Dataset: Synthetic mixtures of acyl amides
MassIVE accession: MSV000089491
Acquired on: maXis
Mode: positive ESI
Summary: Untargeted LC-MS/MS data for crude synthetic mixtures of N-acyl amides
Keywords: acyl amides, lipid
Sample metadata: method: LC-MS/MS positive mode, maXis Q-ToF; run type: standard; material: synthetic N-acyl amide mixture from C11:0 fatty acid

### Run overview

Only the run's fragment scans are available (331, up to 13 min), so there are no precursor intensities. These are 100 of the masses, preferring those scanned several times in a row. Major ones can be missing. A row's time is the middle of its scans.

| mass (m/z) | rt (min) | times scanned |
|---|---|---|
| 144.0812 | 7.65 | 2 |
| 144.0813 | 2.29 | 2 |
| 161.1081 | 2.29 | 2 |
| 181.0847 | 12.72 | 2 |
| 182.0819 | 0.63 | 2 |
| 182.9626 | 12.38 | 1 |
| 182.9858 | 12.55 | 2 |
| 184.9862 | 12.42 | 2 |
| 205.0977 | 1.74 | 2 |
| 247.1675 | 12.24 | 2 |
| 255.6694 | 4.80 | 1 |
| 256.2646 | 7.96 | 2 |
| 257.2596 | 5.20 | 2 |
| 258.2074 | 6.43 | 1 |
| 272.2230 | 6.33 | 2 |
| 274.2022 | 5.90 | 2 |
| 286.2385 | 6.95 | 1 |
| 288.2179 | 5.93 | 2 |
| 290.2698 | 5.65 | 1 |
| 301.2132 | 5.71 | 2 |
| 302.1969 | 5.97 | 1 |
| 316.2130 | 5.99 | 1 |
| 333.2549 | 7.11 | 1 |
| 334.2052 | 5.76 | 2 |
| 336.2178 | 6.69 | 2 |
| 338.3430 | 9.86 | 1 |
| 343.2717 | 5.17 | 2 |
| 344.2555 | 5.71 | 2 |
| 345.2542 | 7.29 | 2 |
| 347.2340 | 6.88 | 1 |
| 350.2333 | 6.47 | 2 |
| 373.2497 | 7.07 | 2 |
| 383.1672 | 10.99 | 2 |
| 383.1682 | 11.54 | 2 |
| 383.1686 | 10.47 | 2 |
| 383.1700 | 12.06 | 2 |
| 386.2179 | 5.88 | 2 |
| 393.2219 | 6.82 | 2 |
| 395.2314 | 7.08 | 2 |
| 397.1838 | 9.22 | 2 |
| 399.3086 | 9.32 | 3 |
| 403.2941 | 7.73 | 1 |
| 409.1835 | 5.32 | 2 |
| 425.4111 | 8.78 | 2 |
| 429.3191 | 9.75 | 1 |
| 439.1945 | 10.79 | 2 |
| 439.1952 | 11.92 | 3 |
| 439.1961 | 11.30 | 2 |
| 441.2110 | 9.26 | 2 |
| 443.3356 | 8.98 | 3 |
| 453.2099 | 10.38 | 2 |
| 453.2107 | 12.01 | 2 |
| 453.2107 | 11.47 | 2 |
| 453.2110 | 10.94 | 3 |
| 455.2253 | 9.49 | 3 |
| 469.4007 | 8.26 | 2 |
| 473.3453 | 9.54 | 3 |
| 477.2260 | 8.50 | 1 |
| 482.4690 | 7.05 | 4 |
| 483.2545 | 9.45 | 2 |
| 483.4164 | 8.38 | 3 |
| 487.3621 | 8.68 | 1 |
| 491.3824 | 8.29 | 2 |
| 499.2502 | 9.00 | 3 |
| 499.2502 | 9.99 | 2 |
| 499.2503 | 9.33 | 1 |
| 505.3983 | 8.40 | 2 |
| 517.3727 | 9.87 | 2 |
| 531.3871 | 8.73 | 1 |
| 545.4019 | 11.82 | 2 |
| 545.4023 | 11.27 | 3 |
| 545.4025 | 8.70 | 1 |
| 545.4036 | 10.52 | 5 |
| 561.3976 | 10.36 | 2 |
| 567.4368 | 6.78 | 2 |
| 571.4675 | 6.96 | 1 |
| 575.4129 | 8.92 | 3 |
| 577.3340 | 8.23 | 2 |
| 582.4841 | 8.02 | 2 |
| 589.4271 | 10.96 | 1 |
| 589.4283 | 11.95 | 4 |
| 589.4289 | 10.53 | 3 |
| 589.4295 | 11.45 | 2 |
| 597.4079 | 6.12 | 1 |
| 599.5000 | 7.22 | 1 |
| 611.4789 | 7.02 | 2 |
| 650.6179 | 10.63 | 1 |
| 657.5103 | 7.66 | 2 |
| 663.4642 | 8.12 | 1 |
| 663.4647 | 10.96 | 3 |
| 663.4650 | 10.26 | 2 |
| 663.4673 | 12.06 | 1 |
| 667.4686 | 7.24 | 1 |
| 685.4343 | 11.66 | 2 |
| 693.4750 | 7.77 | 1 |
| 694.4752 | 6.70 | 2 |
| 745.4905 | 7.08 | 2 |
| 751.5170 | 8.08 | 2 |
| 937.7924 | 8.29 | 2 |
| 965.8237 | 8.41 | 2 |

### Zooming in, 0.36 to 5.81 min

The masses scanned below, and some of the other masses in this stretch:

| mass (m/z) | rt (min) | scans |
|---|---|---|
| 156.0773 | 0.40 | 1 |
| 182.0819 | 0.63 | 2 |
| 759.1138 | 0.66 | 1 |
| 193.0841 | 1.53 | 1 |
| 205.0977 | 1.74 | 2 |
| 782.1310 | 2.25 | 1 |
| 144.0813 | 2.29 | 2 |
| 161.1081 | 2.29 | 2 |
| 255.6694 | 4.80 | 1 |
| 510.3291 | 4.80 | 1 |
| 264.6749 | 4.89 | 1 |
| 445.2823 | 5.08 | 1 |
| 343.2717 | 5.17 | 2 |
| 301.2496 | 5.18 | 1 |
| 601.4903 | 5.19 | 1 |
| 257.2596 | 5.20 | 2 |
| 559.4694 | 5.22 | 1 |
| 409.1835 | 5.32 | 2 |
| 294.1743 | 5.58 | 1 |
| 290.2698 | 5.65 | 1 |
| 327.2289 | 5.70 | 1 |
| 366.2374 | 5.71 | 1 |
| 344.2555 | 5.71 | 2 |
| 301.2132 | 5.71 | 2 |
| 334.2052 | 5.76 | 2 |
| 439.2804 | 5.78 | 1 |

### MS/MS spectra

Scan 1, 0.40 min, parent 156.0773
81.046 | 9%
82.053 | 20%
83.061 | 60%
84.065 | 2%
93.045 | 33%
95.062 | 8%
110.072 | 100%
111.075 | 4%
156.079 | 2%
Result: [M+H]+, C6H9N3O2, NC(Cc1cnc[nH]1)C(=O)O, histidine [level 2]. Belongs to Organic acids and derivatives / Carboxylic acids and derivatives.
Peak assignments:
- 156.079 precursor
- 110.072 C5H8N3+ histidine immonium
- 93.045 C5H5N2+ (loss of CH5NO2)
- 83.061 C4H7N2+ (loss of C2H3NO2)
- 81.046 C4H5N2+ (loss of C2H5NO2)

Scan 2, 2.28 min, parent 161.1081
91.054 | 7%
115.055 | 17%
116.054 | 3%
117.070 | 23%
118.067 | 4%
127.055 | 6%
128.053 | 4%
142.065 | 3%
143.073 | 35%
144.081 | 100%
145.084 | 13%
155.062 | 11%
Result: [M+H]+ of C10H12N2, probably Tryptamine, NCCc1c[nH]c2ccccc12. (p = 0.83). Likely class: Indoles and derivatives.
Peak assignments:
- 144.081 C10H10N+ (loss of NH3)
- 143.073 C10H9N+•
- 117.070 C9H9+ (loss of CH4N2)
- 115.055 C9H7+ (loss of CH6N2)
- 91.054 C7H7+ (loss of C3H6N2)
Structure candidates for C10H12N2 [M+H]+, most likely first:
- Tryptamine, NCCc1c[nH]c2ccccc12: 83%
- not listed: 17%

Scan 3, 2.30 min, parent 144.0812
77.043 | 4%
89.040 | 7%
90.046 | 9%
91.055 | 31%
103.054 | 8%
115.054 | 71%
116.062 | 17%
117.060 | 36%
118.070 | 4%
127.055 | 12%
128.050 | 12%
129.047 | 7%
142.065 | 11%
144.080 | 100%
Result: Comes out with scan 2, and the two masses fit one molecule, C10H12N2, as [M+H]+ there and [M+H-NH3]+ here. So this ion is probably C10H10N+.
Peak assignments:
- 144.080 precursor
- 128.050 C9H6N+ (loss of CH4)
- 127.055 C10H7+ (loss of NH3)
- 116.062 C9H8+•
- 115.054 C9H7+ (loss of CH3N)
- 103.054 C8H7+ (loss of C2H3N)
- 91.055 C7H7+ (loss of C3H3N)
- 90.046 C7H6+•
- 89.040 C7H5+ (loss of C3H5N)

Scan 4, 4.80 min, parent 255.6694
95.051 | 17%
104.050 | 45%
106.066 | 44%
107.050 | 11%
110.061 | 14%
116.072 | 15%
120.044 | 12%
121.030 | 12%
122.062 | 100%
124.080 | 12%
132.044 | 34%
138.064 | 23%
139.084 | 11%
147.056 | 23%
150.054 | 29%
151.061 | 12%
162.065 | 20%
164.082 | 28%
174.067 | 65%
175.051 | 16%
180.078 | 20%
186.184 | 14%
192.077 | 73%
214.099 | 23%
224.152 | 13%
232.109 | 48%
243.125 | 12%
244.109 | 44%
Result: No confident match or formula.

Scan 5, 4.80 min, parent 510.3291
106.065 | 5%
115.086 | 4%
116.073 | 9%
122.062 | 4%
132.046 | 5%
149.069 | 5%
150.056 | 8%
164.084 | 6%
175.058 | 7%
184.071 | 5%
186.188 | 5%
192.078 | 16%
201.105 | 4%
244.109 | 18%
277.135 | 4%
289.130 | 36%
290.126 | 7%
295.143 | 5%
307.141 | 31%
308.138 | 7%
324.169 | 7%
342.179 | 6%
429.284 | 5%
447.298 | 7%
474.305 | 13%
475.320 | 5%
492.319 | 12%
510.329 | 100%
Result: Losses from the precursor: H2O to 492.319. Small ions: 106.065 C7H8N+.

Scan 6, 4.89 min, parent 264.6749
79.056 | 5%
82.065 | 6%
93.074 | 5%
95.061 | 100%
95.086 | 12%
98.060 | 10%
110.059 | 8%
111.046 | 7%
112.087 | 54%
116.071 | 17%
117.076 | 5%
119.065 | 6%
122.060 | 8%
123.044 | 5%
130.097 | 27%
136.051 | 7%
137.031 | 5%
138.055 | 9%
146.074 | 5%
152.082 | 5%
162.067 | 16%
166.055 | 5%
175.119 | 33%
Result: Unassigned.

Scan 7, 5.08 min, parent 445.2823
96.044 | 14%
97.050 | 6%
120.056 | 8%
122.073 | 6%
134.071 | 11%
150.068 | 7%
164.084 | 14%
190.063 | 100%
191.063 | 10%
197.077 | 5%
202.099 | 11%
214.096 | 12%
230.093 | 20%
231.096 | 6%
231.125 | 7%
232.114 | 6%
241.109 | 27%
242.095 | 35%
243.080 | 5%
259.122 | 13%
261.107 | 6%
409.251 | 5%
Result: Ion formula probably C24H37N4O4+. (p = 0.56).
Peak assignments:
- 259.122 C15H17NO3+•
- 242.095 C15H14O3+•
- 241.109 C13H13N4O+
- 231.125 C12H15N4O+
- 230.093 C12H12N3O2+
- 214.096 C9H14N2O4+•
- 202.099 C13H14O2+•
- 190.063 C11H10O3+•
- 164.084 C10H12O2+•
- 134.071 C7H8N3+
- 120.056 C6H6N3+
- 96.044 C5H6NO+

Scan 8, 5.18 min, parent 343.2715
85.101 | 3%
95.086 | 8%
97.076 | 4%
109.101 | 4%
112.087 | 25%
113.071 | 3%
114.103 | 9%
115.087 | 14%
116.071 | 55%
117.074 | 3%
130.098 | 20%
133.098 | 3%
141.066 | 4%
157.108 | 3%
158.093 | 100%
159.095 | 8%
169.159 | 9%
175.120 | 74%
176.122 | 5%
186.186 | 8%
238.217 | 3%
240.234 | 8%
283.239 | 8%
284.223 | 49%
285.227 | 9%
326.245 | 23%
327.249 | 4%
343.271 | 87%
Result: C17H35N4O3+; most likely C17H34N4O3 as [M+H]+. No structure assigned. (p = 0.98). Likely class: Carboxylic acids and derivatives.
Peak assignments:
- 343.271 precursor
- 326.245 C17H32N3O3+ (loss of NH3)
- 284.223 C16H30NO3+ (loss of CH5N3)
- 283.239 C16H31N2O2+ (loss of CH4N2O)
- 240.234 C15H30NO+ (loss of C2H5N3O2)
- 186.186 C11H24NO+ (loss of C6H11N3O2)
- 175.120 C6H15N4O2+ (loss of C11H20O)
- 169.159 C11H21O+ (loss of C6H14N4O2)
- 158.093 C6H12N3O2+ (loss of C11H23NO)
- 130.098 C5H12N3O+
- 116.071 C5H10NO2+
- 115.087 C5H11N2O+
- 114.103 C5H12N3+
- 112.087 C5H10N3+
- 109.101 C8H13+
- 97.076 C5H9N2+
- 95.086 C7H11+

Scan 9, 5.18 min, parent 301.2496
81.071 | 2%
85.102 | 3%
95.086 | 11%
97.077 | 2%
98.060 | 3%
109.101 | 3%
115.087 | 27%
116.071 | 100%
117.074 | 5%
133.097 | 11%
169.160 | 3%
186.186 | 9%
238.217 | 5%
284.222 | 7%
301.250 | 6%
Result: [M+H]+ of Ornithine-C11:0 (C16H32N2O3); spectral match. CCCCCCCCCCC(=O)NC(CCCN)C(=O)O Branching and double-bond position are not determined by this spectrum.
Peak assignments:
- 301.250 precursor
- 284.222 C16H30NO3+ (loss of NH3)
- 238.217 C15H28NO+ (loss of CH5NO2)
- 186.186 C11H24NO+ (loss of C5H9NO2)
- 169.160 C11H21O+ (loss of C5H12N2O2)
- 133.097 C5H13N2O2+ (loss of C11H20O)
- 116.071 C5H10NO2+ (loss of C11H23NO)
- 115.087 C5H11N2O+ (loss of C11H22O2)
- 109.101 C8H13+ (loss of C8H20N2O3)
- 98.060 C5H8NO+
- 97.077 C5H9N2+
- 95.086 C7H11+
- 85.102 C6H13+
- 81.071 C6H9+

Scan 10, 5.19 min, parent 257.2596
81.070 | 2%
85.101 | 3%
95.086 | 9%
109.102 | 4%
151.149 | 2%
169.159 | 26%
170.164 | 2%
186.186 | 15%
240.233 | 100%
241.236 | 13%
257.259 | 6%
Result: Composition C15H33N2O+; not identified further. (p = 1.00).
Peak assignments:
- 257.259 precursor
- 240.233 C15H30NO+ (loss of NH3)
- 186.186 C11H24NO+ (loss of C4H9N)
- 169.159 C11H21O+ (loss of C4H12N2)
- 95.086 C7H11+

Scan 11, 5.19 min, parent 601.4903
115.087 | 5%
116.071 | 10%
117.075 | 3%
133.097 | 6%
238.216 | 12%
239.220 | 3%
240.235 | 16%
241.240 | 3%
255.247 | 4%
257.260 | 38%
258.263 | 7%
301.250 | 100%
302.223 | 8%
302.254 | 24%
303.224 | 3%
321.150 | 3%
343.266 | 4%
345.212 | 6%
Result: Appears at about the same time as scan 9, and the two masses fit one molecule, C16H32N2O3, as [M+H]+ there and [2M+H]+ here. Going by this scan only: Possibly a dimer of the ion at 301.250. Small ions: 133.097 C5H13N2O2+, 116.071 C5H10NO2+.

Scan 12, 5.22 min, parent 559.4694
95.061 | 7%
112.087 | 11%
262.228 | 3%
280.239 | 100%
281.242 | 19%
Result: Possibly a dimer of the ion at 280.239. Small ions: 112.087 C5H10N3+, 95.061 C5H7N2+.

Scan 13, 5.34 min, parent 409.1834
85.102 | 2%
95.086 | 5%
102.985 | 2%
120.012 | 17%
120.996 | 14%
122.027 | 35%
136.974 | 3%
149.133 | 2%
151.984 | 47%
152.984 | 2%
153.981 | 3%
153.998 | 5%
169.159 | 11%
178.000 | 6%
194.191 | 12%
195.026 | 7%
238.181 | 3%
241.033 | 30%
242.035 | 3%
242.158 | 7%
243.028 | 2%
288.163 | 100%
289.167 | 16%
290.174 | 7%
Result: Likely CCCCCCCCCCC(=O)NC(CSSCC(N)C(=O)O)C(=O)O or a close isomer (C17H32N2O5S2, [M+H]+). (p = 0.73).
Peak assignments:
- 288.163 C14H26NO3S+ (loss of C3H7NO2S)
- 242.158 C13H24NOS+ (loss of C4H9NO4S)
- 241.033 C6H13N2O4S2+ (loss of C11H20O)
- 194.191 C13H24N+
- 178.000 C5H8NO2S2+
- 169.159 C11H21O+
- 151.984 C3H6NO2S2+
- 122.027 C3H8NO2S+
- 120.996 C3H5O3S+
- 120.012 C3H6NO2S+
- 95.086 C7H11+

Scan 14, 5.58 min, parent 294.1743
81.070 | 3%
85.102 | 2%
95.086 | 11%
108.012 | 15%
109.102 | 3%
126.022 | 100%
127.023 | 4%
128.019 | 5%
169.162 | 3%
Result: A weak lead: FA 11:0 amide of taurine, C13H27NO4S, [M+H]+. (p = 0.78).
Peak assignments:
- 126.022 C2H8NO3S+ (loss of C11H20O)
- 108.012 C2H6NO2S+ (loss of C11H22O2)
- 95.086 C7H11+

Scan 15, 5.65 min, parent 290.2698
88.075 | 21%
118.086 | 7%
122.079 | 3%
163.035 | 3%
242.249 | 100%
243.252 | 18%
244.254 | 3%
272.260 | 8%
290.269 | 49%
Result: C16H36NO3+; most likely C16H35NO3 as [M+H]+. No structure assigned. (p = 0.81). Likely class: Organonitrogen compounds.
Peak assignments:
- 290.269 precursor
- 272.260 C16H34NO2+ (loss of H2O)
- 242.249 C15H32NO+ (loss of CH4O2)
- 118.086 C5H12NO2+ (loss of C11H24O)
- 88.075 C4H10NO+
Structure candidates for C16H35NO3 [M+H]+, most likely first:
- N,N-bis(2-hydroxyethyl)dodecan-1-amine oxide, CCCCCCCCCCCC[N+]([O-])(CCO)CCO: 46%
- not listed: 54%

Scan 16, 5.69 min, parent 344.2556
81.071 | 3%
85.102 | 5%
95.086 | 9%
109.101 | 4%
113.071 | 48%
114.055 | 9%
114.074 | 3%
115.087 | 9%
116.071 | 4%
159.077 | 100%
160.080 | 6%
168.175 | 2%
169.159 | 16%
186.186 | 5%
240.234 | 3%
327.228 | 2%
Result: C17H34N3O4+; most likely C17H33N3O4 as [M+H]+. No structure assigned. (p = 0.97). Likely class: Carboxylic acids and derivatives.
Peak assignments:
- 186.186 C11H24NO+ (loss of C6H10N2O3)
- 169.159 C11H21O+ (loss of C6H13N3O3)
- 159.077 C6H11N2O3+ (loss of C11H23NO)
- 115.087 C5H11N2O+
- 114.055 C5H8NO2+
- 113.071 C5H9N2O+
- 95.086 C7H11+
- 85.102 C6H13+
Structure candidates for C17H33N3O4 [M+H]+, most likely first:
- 5-(carbamoylamino)-2-(undecanoylamino)pentanoic acid, CCCCCCCCCCC(=O)NC(CCCNC(N)=O)C(=O)O (in silico): 8%
- not listed: 92%

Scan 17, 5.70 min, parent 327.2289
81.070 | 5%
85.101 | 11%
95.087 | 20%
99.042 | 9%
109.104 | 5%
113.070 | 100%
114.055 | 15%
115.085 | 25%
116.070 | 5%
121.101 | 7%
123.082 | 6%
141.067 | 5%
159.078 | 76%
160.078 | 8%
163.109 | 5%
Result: Elutes with scan 16, and the two masses fit one molecule, C17H33N3O4, as [M+H]+ there and [M+H-NH3]+ here. So this ion is probably C17H31N2O4+.
Peak assignments:
- 163.109 C6H15N2O3+ (loss of C11H16O)
- 159.078 C6H11N2O3+ (loss of C11H20O)
- 141.067 C6H9N2O2+ (loss of C11H22O2)
- 121.101 C9H13+
- 116.070 C5H10NO2+
- 114.055 C5H8NO2+
- 113.070 C5H9N2O+
- 95.087 C7H11+
- 85.101 C6H13+
- 81.070 C6H9+

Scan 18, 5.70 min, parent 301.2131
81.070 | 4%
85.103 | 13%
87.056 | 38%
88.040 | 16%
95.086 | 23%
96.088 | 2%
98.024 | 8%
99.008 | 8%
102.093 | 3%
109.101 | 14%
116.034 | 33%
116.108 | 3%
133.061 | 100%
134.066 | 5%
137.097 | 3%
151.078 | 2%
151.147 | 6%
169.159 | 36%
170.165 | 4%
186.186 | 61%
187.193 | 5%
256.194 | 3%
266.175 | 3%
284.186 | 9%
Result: A weak lead: FA 11:0 amide of asparagine, C15H28N2O4, [M+H]+. (p = 0.51).
Peak assignments:
- 284.186 C15H26NO4+ (loss of NH3)
- 186.186 C11H24NO+ (loss of C4H5NO3)
- 169.159 C11H21O+ (loss of C4H8N2O3)
- 133.061 C4H9N2O3+ (loss of C11H20O)
- 116.034 C4H6NO3+ (loss of C11H23NO)
- 109.101 C8H13+ (loss of C7H16N2O4)
- 99.008 C4H3O3+
- 98.024 C4H4NO2+
- 95.086 C7H11+
- 88.040 C3H6NO2+
- 87.056 C3H7N2O+
- 81.070 C6H9+

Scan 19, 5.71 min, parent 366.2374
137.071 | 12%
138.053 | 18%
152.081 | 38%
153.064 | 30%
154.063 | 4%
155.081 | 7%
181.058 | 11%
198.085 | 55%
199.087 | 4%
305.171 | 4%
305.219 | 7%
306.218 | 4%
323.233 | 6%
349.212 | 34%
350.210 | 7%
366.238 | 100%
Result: Comes out with scan 16, and together they fit one molecule, C17H33N3O4, as [M+H]+ there and [M+Na]+ here. That would make the ion C17H33N3NaO4+.
Peak assignments:
- 366.238 precursor
- 306.218 C17H28N3O2+
- 198.085 C6H13N3NaO3+ (loss of C11H20O)
- 181.058 C6H10N2NaO3+ (loss of C11H23NO)
- 155.081 C7H11N2O2+
- 153.064 C5H10N2NaO2+
- 152.081 C5H11N3NaO+
- 138.053 C5H9NNaO2+
- 137.071 C7H9N2O+

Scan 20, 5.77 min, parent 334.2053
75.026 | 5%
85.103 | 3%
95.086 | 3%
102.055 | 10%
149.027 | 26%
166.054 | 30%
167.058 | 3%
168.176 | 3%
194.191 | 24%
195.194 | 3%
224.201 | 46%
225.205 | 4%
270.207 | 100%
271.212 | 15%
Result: C16H32NO4S+; most likely C16H31NO4S as [M+H]+. No structure assigned. (p = 0.99). Likely class: Carboxylic acids and derivatives.
Peak assignments:
- 270.207 C15H28NO3+ (loss of CH4OS)
- 224.201 C14H26NO+ (loss of C2H6O3S)
- 194.191 C13H24N+ (loss of C3H8O4S)
- 166.054 C5H12NO3S+ (loss of C11H20O)
- 149.027 C5H9O3S+ (loss of C11H23NO)
- 102.055 C4H8NO2+
- 75.026 C3H7S+
Structure candidates for C16H31NO4S [M+H]+, most likely first:
- CCCCCCCCCCC(=O)NC(CCS(C)=O)C(=O)O (in silico): 17%
- not listed: 83%

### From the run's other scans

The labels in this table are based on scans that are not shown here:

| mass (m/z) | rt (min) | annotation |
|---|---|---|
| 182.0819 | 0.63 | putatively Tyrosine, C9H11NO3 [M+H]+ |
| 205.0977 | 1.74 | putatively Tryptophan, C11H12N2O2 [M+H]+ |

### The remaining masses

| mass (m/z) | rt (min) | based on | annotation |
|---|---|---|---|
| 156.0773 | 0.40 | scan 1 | putatively histidine, C6H9N3O2 [M+H]+ |
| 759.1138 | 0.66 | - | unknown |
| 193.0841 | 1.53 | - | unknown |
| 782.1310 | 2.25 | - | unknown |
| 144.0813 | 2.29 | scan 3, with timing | probably [M+H-NH3]+ of the molecule that gives 161.1081 (likely Tryptamine) |
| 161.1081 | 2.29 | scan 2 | likely Tryptamine, C10H12N2 [M+H]+ |
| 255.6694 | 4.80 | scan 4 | unknown |
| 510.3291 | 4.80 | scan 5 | unknown |
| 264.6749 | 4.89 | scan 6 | unknown |
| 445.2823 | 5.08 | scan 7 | tentatively C24H37N4O4+ |
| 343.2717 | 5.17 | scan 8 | probably C17H34N4O3 [M+H]+ |
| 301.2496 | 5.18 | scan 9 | putatively Ornithine-C11:0 or an isomer, C16H32N2O3 [M+H]+ |
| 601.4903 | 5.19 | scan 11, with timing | probably [2M+H]+ of the molecule that gives 301.2496 (putatively Ornithine-C11:0 or an isomer) |
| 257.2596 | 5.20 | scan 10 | C15H33N2O+ |
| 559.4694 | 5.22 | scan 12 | unknown |
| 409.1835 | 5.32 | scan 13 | likely CCCCCCCCCCC(=O)NC(CSSCC(N)C(=O)O)C(=O)O or an isomer, C17H32N2O5S2 [M+H]+ |
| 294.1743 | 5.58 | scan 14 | tentatively FA 11:0 amide of taurine, C13H27NO4S [M+H]+ |
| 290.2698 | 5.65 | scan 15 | probably C16H35NO3 [M+H]+ |
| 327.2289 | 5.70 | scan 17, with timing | probably [M+H-NH3]+ of the molecule that gives 344.2555 (C17H33N3O4) |
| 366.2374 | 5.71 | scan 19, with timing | probably [M+Na]+ of the molecule that gives 344.2555 (C17H33N3O4) |
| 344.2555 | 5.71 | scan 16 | probably C17H33N3O4 [M+H]+ |
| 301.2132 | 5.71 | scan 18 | tentatively FA 11:0 amide of asparagine, C15H28N2O4 [M+H]+ |
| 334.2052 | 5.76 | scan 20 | probably C16H31NO4S [M+H]+ |
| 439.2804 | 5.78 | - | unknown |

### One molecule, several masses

- At 2.29 min, 2 masses probably come from one molecule, likely Tryptamine (C10H12N2): 161.1081 [M+H]+ and 144.0813 [M+H-NH3]+.
- At 5.18 min, 2 masses probably come from one molecule, putatively Ornithine-C11:0 or an isomer (C16H32N2O3): 301.2496 [M+H]+ and 601.4903 [2M+H]+.
- At 5.71 min, 3 masses probably come from one molecule, C17H33N3O4: 344.2555 [M+H]+, 366.2374 [M+Na]+ and 327.2289 [M+H-NH3]+.